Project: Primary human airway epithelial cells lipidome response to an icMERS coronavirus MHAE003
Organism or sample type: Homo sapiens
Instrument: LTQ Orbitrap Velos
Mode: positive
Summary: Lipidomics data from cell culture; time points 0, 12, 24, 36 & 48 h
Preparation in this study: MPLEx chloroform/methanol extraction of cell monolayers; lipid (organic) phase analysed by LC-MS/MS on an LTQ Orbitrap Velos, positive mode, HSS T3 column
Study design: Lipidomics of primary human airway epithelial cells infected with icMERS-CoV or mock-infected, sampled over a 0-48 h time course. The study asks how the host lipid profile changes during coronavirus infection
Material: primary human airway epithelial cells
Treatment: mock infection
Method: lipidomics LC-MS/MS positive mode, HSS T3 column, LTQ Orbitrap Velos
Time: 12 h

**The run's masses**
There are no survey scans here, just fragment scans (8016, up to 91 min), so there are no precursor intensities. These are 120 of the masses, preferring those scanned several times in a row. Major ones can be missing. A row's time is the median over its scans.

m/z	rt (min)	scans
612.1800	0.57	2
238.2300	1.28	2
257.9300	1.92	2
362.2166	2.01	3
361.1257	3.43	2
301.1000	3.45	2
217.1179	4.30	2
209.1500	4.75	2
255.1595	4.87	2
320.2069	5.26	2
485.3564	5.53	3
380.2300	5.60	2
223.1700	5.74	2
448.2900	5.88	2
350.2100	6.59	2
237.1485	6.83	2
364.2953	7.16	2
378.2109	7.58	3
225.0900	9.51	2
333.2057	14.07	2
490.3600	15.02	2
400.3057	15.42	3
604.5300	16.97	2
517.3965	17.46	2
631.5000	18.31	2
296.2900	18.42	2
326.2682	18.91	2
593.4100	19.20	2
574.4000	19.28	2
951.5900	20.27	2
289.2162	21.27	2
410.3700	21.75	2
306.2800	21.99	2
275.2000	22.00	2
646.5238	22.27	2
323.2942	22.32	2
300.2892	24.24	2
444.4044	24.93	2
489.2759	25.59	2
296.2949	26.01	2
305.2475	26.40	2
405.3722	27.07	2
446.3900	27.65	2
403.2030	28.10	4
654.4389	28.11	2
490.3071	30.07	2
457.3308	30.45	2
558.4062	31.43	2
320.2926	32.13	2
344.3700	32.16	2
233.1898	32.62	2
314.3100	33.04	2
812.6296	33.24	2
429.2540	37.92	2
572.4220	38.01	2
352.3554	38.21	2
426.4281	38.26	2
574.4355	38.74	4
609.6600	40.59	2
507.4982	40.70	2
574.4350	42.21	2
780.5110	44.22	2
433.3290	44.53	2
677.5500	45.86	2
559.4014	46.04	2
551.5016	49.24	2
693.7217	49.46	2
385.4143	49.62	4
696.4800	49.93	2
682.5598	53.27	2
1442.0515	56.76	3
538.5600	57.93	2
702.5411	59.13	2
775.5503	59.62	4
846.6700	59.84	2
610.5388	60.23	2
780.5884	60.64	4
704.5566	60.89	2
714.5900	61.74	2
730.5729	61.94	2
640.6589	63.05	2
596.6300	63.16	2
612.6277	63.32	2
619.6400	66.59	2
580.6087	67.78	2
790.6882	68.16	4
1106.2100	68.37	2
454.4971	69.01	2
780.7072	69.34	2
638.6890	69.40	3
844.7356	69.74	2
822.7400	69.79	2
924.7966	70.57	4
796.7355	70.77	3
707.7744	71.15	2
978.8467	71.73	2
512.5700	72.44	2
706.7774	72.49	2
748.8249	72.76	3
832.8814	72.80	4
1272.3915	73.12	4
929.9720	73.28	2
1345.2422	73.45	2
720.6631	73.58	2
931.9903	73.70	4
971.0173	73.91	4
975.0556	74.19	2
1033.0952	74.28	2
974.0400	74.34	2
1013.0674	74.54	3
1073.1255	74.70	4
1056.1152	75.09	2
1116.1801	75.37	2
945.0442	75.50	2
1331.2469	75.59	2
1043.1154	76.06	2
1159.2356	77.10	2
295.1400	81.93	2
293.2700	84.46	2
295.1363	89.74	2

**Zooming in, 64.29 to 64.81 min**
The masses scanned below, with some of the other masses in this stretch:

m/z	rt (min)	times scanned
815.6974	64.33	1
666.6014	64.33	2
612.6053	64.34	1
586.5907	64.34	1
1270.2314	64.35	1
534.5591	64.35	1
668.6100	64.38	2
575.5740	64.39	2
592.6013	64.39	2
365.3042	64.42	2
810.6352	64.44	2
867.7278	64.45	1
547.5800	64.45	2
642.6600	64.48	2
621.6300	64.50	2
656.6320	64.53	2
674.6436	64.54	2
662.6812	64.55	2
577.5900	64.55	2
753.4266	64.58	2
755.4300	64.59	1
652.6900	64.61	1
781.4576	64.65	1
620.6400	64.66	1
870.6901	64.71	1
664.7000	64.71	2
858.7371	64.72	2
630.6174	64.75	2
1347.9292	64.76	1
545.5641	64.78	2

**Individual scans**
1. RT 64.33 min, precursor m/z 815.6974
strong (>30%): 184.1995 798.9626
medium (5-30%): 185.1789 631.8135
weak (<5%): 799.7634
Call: Best ion formula, uncertain: C47H96N2O6P+. Much of the strong signal is not assigned to this ion.

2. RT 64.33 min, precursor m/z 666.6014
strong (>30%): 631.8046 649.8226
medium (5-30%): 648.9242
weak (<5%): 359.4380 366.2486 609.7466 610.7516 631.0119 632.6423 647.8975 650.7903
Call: The ion is C41H80NO5+. This scan alone may not settle the call. Much of the strong signal is not assigned to this ion.

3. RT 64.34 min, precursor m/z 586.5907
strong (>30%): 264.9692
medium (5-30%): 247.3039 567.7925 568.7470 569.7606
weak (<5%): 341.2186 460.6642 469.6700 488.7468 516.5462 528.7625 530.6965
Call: Best ion formula, uncertain: C40H76NO+. Another ion of the same compound would help confirm this.

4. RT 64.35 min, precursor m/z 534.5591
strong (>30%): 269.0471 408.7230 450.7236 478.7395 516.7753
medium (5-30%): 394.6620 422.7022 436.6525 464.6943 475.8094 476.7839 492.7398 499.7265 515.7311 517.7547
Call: Best ion formula, uncertain: C36H72NO+. This scan alone may not settle the call.

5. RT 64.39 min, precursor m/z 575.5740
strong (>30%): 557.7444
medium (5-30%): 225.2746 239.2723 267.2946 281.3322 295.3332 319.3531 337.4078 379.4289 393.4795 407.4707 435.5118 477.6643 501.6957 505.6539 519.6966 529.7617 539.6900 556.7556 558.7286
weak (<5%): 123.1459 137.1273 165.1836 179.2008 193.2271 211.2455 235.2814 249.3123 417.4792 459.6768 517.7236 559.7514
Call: The ion is C39H75O2+. Another ion of the same compound would help confirm this.

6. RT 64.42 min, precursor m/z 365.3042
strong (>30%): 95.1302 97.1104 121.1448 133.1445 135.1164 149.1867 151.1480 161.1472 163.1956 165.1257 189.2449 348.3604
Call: Best ion formula, uncertain: C23H41O3+. Much of the strong signal is not assigned to this ion.

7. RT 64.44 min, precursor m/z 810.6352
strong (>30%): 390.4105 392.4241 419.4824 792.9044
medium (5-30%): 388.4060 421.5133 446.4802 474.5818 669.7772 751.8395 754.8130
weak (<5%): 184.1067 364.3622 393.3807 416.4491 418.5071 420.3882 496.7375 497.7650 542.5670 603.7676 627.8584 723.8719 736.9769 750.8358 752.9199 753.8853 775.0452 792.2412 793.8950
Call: Best ion formula, uncertain: C47H89NO7P+. Class: Glycerophospholipids.
Annotated peaks: 390.4105 C27H52N+ | 392.4241 C27H54N+

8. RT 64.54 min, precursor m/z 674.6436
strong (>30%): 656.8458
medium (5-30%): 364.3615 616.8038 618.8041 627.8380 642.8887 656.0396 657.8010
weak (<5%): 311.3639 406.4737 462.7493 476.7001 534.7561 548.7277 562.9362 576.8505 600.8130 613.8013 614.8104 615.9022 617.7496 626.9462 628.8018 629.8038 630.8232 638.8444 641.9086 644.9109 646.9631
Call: The ion is C44H84NO3+. This scan alone may not settle the call.

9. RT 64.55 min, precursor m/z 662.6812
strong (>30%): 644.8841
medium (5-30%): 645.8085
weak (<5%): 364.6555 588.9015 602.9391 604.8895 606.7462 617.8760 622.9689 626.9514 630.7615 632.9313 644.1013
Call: Likely inorganic or metal-containing ion. This scan alone may not settle the call.

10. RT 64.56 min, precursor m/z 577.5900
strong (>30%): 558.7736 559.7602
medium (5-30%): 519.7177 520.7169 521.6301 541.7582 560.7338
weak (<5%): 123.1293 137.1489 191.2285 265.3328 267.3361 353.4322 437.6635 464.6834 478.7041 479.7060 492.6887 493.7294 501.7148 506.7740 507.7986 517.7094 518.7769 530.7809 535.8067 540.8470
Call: Best ion formula, uncertain: C39H77O2+. This scan alone may not settle the call.

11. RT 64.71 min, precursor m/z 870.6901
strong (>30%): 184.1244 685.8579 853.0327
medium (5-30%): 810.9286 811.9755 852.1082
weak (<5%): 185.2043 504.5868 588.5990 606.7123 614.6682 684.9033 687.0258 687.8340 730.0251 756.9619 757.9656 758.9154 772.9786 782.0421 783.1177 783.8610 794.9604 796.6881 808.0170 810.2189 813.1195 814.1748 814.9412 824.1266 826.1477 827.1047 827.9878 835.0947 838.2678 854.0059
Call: Best ion formula, uncertain: C50H97NO8P+. This scan alone may not settle the call.

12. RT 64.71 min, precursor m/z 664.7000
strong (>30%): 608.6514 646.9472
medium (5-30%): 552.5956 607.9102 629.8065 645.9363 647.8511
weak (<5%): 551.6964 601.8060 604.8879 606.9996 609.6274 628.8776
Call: The ion is C44H90NO2+. This scan alone may not settle the call.

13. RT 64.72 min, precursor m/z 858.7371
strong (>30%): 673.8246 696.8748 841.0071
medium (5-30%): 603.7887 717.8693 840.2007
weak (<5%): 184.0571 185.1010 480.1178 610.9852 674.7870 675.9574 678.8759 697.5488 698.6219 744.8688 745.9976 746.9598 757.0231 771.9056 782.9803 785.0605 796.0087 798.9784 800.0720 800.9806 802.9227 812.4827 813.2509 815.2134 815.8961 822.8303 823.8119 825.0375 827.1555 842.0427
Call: Best ion formula, uncertain: C50H100NO9+. Much of the strong signal is not assigned to this ion.

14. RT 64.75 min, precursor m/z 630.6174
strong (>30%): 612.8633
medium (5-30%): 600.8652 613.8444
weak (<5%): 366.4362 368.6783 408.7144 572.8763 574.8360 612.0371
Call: The ion is C42H80NO2+. This scan alone may not settle the call. Much of the strong signal is not assigned to this ion.

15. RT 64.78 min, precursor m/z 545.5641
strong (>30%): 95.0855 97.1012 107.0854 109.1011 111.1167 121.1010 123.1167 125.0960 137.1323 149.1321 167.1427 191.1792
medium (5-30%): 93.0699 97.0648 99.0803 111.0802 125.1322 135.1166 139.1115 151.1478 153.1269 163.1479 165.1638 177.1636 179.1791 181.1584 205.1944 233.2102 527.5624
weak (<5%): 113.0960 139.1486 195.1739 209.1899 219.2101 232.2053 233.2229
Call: Best ion formula, uncertain: C38H73O+. Another ion of the same compound would help confirm this.
Annotated peaks: 93.0699 C7H9+ | 95.0855 C7H11+ | 97.0648 C6H9O+ | 97.1012 C7H13+ | 99.0803 C6H11O+ | 107.0854 C8H11+ | 109.1011 C8H13+ | 111.0802 C7H11O+ | 111.1167 C8H15+ | 121.1010 C9H13+ | 123.1167 C9H15+ | 125.0960 C8H13O+ | 125.1322 C9H17+ | 135.1166 C10H15+ | 137.1323 C10H17+ | 139.1115 C9H15O+ | 149.1321 C11H17+ | 151.1478 C11H19+ | 153.1269 C10H17O+ | 163.1479 C12H19+ | 165.1638 C12H21+ | 167.1427 C11H19O+ | 177.1636 C13H21+ | 179.1791 C13H23+ | 181.1584 C12H21O+ | 191.1792 C14H23+ | 205.1944 C15H25+ | 209.1899 C14H25O+

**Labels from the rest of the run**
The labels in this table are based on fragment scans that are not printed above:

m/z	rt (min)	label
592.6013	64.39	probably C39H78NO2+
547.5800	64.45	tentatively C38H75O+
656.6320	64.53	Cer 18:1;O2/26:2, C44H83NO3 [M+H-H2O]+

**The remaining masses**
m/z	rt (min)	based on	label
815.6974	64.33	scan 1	tentatively C47H96N2O6P+ (the spectrum may be mixed)
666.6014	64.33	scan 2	probably C41H80NO5+ (the spectrum may be mixed)
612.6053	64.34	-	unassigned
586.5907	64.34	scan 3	tentatively C40H76NO+
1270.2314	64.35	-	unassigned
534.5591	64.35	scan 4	tentatively C36H72NO+
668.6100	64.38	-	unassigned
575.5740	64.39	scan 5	probably C39H75O2+
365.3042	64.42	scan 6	tentatively C23H41O3+ (the spectrum may be mixed)
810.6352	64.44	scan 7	tentatively C47H89NO7P+
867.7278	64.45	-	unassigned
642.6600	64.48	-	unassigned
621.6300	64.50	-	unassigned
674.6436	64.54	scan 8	probably C44H84NO3+
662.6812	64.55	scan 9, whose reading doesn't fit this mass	unassigned
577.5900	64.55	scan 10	tentatively C39H77O2+
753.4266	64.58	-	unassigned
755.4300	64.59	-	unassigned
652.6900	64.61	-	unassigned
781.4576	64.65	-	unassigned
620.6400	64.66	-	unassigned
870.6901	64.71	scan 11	tentatively C50H97NO8P+
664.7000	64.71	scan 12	probably C44H90NO2+
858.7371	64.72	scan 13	tentatively C50H100NO9+ (the spectrum may be mixed)
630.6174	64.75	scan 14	probably C42H80NO2+ (the spectrum may be mixed)
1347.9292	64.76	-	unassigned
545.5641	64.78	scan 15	tentatively C38H73O+